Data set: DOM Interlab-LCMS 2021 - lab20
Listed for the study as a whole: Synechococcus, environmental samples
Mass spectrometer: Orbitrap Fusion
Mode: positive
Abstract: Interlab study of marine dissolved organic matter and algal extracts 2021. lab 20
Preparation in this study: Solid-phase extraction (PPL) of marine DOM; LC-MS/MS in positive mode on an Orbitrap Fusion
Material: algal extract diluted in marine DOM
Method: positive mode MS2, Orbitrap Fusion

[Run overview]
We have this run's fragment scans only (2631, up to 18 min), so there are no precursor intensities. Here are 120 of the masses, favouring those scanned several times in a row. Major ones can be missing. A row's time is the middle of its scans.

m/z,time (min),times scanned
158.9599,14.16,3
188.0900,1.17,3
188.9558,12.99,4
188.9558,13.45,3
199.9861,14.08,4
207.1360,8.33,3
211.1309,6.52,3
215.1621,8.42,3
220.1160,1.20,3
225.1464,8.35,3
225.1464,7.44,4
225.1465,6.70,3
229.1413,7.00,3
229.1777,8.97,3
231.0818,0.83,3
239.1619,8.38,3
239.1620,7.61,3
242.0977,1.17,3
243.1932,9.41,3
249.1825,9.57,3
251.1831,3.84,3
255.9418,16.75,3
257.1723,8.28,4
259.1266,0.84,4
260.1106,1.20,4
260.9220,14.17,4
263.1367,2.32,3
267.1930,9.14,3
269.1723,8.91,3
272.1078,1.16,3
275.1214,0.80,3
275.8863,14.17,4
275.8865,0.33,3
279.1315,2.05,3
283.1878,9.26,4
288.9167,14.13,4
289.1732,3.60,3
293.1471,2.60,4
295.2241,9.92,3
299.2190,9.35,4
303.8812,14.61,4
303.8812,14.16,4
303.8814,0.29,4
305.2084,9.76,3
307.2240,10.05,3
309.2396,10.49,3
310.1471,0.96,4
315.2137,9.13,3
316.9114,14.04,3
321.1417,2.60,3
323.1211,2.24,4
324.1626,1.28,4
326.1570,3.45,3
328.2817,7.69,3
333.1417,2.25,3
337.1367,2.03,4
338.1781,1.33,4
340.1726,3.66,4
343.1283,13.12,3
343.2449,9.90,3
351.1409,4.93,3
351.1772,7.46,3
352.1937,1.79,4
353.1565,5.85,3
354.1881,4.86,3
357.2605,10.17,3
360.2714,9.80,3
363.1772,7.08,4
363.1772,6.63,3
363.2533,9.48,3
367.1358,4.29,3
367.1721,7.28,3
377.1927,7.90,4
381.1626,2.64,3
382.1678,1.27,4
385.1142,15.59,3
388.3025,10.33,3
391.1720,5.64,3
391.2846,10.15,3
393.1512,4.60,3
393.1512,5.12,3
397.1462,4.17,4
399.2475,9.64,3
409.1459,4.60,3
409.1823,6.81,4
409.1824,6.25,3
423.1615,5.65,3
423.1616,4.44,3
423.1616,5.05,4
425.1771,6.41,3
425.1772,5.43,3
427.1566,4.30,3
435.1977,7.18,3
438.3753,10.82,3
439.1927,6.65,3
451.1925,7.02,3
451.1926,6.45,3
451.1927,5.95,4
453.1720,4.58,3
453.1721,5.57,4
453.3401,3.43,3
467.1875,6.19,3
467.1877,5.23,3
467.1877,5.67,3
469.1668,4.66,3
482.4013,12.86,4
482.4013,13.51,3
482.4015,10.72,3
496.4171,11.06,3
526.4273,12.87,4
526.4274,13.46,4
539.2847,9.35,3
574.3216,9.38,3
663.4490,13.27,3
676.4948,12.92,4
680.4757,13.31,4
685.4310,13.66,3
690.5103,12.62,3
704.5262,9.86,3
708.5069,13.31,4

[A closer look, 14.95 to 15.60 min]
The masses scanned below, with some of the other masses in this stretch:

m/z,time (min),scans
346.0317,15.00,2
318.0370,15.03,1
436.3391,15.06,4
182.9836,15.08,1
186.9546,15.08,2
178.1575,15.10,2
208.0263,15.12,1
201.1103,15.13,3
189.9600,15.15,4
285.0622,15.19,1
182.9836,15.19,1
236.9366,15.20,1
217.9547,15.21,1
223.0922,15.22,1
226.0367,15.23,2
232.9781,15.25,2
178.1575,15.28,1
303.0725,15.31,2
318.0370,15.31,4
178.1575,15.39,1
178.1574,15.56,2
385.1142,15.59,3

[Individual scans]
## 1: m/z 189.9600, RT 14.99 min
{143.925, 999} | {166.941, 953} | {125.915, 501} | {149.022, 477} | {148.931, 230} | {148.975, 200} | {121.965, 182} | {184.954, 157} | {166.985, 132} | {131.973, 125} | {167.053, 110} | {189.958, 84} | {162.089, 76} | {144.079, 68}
Likely inorganic or metal-containing ion.

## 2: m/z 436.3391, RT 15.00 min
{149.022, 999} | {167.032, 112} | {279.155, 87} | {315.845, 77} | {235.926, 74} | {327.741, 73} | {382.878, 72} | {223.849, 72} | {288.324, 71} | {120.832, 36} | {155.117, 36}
Likely formula C26H42O4 ([M+NH4]+, ion C26H46NO4+). Class: Benzene and substituted derivatives. A better scan would help confirm this.
Annotated peaks:
  m/z 149.022 C8H5O3+
  m/z 167.032 C8H7O4+
  m/z 279.155 C16H23O4+
Candidates for C26H42O4 [M+NH4]+, with the chance of each:
  Dinonyl phthalate, CCCCCCCCCOC(=O)c1ccccc1C(=O)OCCCCCCCCC: 7%
  dinonan-2-yl benzene-1,3-dicarboxylate, CCCCCCCC(C)OC(=O)c1cccc(C(=O)OC(C)CCCCCCC)c1: 3%
  none of these: 90%

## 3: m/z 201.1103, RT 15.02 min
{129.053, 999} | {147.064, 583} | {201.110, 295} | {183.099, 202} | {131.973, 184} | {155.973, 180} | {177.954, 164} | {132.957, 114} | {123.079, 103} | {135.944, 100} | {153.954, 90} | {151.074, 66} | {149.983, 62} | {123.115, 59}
Likely formula C10H16O4 ([M+H]+, ion C10H17O4+).
Annotated peaks:
  m/z 123.079 C8H11O+ (C2H6O3 lost)
  m/z 123.115 C9H15+ (CH2O4 lost)
  m/z 129.053 C6H9O3+ (C4H8O lost)
  m/z 147.064 C6H11O4+ (C4H6 lost)
  m/z 151.074 C9H11O2+
  m/z 183.099 C10H15O3+ (H2O lost)
  m/z 201.110 C10H17O4+ (precursor)

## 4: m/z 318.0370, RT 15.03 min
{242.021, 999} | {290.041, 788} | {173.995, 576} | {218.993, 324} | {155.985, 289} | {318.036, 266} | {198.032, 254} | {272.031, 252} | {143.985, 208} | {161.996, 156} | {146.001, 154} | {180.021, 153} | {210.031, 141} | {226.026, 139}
Probably not a sample metabolite as such: iron adduct ion, FeC11H18O7+.

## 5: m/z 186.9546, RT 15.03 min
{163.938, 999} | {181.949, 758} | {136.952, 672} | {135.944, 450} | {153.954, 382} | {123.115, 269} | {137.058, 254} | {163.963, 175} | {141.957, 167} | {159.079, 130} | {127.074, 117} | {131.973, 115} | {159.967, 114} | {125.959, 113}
Likely inorganic or metal-containing ion.

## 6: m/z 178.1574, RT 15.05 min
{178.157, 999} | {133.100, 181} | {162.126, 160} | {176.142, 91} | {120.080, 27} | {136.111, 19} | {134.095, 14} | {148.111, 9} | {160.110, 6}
Likely formula C12H19N ([M+H]+, ion C12H20N+). Class: Benzene and substituted derivatives.
Annotated peaks:
  m/z 120.080 C8H10N+ (C4H10 lost)
  m/z 133.100 C10H13+ (C2H7N lost)
  m/z 134.095 C9H12N+ (C3H8 lost)
  m/z 136.111 C9H14N+ (C3H6 lost)
  m/z 148.111 C10H14N+ (C2H6 lost)
  m/z 162.126 C11H16N+ (CH4 lost)
  m/z 178.157 C12H20N+ (precursor)
Candidates for C12H19N [M+H]+, with the chance of each:
  2,6-Diisopropylaniline, CC(C)c1cccc(C(C)C)c1N: 31%
  none of these: 69%

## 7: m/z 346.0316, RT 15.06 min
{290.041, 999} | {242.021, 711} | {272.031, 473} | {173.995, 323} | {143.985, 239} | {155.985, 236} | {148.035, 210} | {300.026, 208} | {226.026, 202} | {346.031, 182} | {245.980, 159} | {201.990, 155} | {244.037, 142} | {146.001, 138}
Probably not a sample metabolite as such: iron adduct ion, FeC12H18O8+.

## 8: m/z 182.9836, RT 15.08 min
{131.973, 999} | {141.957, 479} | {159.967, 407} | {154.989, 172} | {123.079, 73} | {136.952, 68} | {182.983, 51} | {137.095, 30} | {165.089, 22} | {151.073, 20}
Likely inorganic or metal-containing ion.

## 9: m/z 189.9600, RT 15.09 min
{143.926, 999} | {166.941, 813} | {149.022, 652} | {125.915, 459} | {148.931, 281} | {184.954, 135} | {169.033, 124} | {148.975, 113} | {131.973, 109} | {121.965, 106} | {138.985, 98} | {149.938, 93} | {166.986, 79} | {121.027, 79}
Likely inorganic or metal-containing ion.

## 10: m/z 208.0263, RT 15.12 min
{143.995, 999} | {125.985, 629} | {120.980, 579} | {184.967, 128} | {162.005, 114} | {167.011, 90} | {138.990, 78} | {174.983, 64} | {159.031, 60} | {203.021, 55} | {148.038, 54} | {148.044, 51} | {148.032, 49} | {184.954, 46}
Probably not a sample metabolite as such: calcium adduct ion, CaC8H10NO3+.

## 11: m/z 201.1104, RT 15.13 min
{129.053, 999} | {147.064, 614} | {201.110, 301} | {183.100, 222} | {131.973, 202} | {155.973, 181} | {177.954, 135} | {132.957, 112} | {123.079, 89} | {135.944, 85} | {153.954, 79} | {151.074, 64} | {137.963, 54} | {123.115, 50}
Likely formula C10H16O4 ([M+H]+, ion C10H17O4+).
Annotated peaks:
  m/z 123.079 C8H11O+ (C2H6O3 lost)
  m/z 123.115 C9H15+ (CH2O4 lost)
  m/z 129.053 C6H9O3+ (C4H8O lost)
  m/z 147.064 C6H11O4+ (C4H6 lost)
  m/z 151.074 C9H11O2+
  m/z 183.100 C10H15O3+ (H2O lost)
  m/z 201.110 C10H17O4+ (precursor)

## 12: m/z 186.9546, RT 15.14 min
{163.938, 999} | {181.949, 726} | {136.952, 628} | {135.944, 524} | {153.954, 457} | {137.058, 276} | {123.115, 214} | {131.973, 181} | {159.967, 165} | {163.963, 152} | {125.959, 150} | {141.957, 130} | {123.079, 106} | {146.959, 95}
Likely inorganic or metal-containing ion.

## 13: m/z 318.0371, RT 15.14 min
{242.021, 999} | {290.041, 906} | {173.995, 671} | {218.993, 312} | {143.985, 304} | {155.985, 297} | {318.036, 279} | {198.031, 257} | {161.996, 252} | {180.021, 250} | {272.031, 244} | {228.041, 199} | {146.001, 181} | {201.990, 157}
Probably not a sample metabolite as such: iron adduct ion, FeC11H18O7+.

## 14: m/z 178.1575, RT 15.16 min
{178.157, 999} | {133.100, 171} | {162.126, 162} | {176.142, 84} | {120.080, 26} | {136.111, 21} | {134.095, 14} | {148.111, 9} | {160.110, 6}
Likely formula C12H19N ([M+H]+, ion C12H20N+). Class: Benzene and substituted derivatives.
Annotated peaks:
  m/z 120.080 C8H10N+ (C4H10 lost)
  m/z 133.100 C10H13+ (C2H7N lost)
  m/z 134.095 C9H12N+ (C3H8 lost)
  m/z 136.111 C9H14N+ (C3H6 lost)
  m/z 148.111 C10H14N+ (C2H6 lost)
  m/z 162.126 C11H16N+ (CH4 lost)
  m/z 178.157 C12H20N+ (precursor)
Candidates for C12H19N [M+H]+, with the chance of each:
  2,6-Diisopropylaniline, CC(C)c1cccc(C(C)C)c1N: 31%
  none of these: 69%

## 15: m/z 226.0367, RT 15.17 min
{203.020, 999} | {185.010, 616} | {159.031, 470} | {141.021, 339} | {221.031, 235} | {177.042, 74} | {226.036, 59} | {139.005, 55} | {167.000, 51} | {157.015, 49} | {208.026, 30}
Probably not a sample metabolite as such: calcium adduct ion, CaC8H12NO4+.

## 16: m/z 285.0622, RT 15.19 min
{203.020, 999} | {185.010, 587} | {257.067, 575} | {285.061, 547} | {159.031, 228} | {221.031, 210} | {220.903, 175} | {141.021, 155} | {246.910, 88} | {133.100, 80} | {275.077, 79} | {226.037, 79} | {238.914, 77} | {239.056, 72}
Likely metal adduct ion.

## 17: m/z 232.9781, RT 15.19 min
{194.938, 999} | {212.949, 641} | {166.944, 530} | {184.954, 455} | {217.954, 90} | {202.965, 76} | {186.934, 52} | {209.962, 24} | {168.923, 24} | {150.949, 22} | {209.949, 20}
Likely inorganic or metal-containing ion.

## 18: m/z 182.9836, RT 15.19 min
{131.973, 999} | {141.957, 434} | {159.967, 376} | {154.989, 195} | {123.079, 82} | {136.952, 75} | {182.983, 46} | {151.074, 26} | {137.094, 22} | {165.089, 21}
Likely inorganic or metal-containing ion.

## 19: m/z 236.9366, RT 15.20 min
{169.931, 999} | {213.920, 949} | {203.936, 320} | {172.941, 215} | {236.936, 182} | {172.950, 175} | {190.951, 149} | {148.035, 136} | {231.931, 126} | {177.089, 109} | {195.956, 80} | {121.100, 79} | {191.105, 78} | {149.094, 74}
Likely inorganic or metal-containing ion.

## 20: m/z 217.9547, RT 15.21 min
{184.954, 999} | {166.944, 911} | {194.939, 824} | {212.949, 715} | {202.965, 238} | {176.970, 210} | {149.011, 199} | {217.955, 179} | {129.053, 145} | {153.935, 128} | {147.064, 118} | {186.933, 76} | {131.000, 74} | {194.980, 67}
Likely inorganic or metal-containing ion.

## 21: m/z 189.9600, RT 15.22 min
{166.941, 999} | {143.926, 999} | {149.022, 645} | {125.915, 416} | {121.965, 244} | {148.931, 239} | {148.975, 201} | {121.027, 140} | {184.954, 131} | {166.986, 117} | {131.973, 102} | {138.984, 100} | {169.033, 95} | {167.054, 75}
Likely inorganic or metal-containing ion.

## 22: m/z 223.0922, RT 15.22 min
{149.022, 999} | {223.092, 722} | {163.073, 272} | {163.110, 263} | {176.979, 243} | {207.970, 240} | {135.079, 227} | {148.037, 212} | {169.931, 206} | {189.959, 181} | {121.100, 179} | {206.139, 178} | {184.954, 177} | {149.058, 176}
Ion formula C10H16NaO4+; adduct and structure open. Another ion of the same compound would help confirm this.

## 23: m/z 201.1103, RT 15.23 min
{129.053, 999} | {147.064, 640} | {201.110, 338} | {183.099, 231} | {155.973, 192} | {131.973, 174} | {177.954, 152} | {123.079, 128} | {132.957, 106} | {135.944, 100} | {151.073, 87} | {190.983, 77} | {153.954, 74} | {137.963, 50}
Likely formula C10H16O4 ([M+H]+, ion C10H17O4+).
Annotated peaks:
  m/z 123.079 C8H11O+ (C2H6O3 lost)
  m/z 129.053 C6H9O3+ (C4H8O lost)
  m/z 147.064 C6H11O4+ (C4H6 lost)
  m/z 151.073 C9H11O2+
  m/z 183.099 C10H15O3+ (H2O lost)
  m/z 201.110 C10H17O4+ (precursor)

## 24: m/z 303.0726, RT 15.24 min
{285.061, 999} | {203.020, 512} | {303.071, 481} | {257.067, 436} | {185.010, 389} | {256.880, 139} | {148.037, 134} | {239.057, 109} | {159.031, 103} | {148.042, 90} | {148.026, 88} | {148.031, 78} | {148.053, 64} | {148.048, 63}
Precursor loses H2O to 285.061, CH2O2 to 257.067, CH2O2 + H2O to 239.057. Formula: undetermined. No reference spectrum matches.

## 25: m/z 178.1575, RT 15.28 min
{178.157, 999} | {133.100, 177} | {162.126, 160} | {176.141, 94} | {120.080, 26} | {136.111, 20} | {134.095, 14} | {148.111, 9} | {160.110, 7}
Likely formula C12H19N ([M+H]+, ion C12H20N+). Class: Benzene and substituted derivatives.
Annotated peaks:
  m/z 120.080 C8H10N+ (C4H10 lost)
  m/z 133.100 C10H13+ (C2H7N lost)
  m/z 134.095 C9H12N+ (C3H8 lost)
  m/z 136.111 C9H14N+ (C3H6 lost)
  m/z 148.111 C10H14N+ (C2H6 lost)
  m/z 162.126 C11H16N+ (CH4 lost)
  m/z 178.157 C12H20N+ (precursor)
Candidates for C12H19N [M+H]+, with the chance of each:
  2,6-Diisopropylaniline, CC(C)c1cccc(C(C)C)c1N: 31%
  none of these: 69%

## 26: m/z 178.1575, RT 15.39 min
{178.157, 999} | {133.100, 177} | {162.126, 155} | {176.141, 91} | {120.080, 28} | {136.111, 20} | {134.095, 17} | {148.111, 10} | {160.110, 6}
Likely formula C12H19N ([M+H]+, ion C12H20N+). Class: Benzene and substituted derivatives.
Annotated peaks:
  m/z 120.080 C8H10N+ (C4H10 lost)
  m/z 133.100 C10H13+ (C2H7N lost)
  m/z 134.095 C9H12N+ (C3H8 lost)
  m/z 136.111 C9H14N+ (C3H6 lost)
  m/z 148.111 C10H14N+ (C2H6 lost)
  m/z 162.126 C11H16N+ (CH4 lost)
  m/z 178.157 C12H20N+ (precursor)
Candidates for C12H19N [M+H]+, with the chance of each:
  2,6-Diisopropylaniline, CC(C)c1cccc(C(C)C)c1N: 31%
  none of these: 69%

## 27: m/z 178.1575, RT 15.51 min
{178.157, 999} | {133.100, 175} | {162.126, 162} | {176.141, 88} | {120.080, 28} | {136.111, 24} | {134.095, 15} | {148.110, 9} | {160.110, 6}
Likely formula C12H19N ([M+H]+, ion C12H20N+). Class: Benzene and substituted derivatives.
Annotated peaks:
  m/z 120.080 C8H10N+ (C4H10 lost)
  m/z 133.100 C10H13+ (C2H7N lost)
  m/z 134.095 C9H12N+ (C3H8 lost)
  m/z 136.111 C9H14N+ (C3H6 lost)
  m/z 148.110 C10H14N+ (C2H6 lost)
  m/z 162.126 C11H16N+ (CH4 lost)
  m/z 178.157 C12H20N+ (precursor)
Candidates for C12H19N [M+H]+, with the chance of each:
  2,6-Diisopropylaniline, CC(C)c1cccc(C(C)C)c1N: 31%
  none of these: 69%

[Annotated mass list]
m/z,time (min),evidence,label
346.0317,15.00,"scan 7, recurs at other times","probably an iron adduct ion (perhaps background, or a peak's tail)"
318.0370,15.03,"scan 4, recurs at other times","probably an iron adduct ion (perhaps background, or a peak's tail)"
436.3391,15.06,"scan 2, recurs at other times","probably C26H42O4 [M+NH4]+ (perhaps background, or a peak's tail)"
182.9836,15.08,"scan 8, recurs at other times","probably an inorganic or metal-containing ion (perhaps background, or a peak's tail)"
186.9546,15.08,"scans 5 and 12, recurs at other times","probably an inorganic or metal-containing ion (perhaps background, or a peak's tail)"
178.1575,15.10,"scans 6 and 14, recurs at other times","probably C12H19N [M+H]+ (perhaps background, or a peak's tail)"
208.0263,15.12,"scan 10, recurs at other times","probably a calcium adduct ion (perhaps background, or a peak's tail)"
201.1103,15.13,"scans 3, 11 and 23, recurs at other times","probably C10H16O4 [M+H]+ (perhaps background, or a peak's tail)"
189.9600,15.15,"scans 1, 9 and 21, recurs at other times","probably an inorganic or metal-containing ion (perhaps background, or a peak's tail)"
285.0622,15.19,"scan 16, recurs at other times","probably a metal adduct ion (perhaps background, or a peak's tail)"
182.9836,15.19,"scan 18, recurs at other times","probably an inorganic or metal-containing ion (perhaps background, or a peak's tail)"
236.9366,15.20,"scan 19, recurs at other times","probably an inorganic or metal-containing ion (perhaps background, or a peak's tail)"
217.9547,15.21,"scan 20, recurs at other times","probably an inorganic or metal-containing ion (perhaps background, or a peak's tail)"
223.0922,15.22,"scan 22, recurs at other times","probably C10H16NaO4+ (perhaps background, or a peak's tail)"
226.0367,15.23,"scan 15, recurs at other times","probably a calcium adduct ion (perhaps background, or a peak's tail)"
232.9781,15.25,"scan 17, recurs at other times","probably an inorganic or metal-containing ion (perhaps background, or a peak's tail)"
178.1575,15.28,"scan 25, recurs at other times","probably C12H19N [M+H]+ (perhaps background, or a peak's tail)"
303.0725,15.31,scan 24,no label
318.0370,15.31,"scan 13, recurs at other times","probably an iron adduct ion (perhaps background, or a peak's tail)"
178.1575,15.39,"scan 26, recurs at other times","probably C12H19N [M+H]+ (perhaps background, or a peak's tail)"
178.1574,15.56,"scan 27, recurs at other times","probably C12H19N [M+H]+ (perhaps background, or a peak's tail)"
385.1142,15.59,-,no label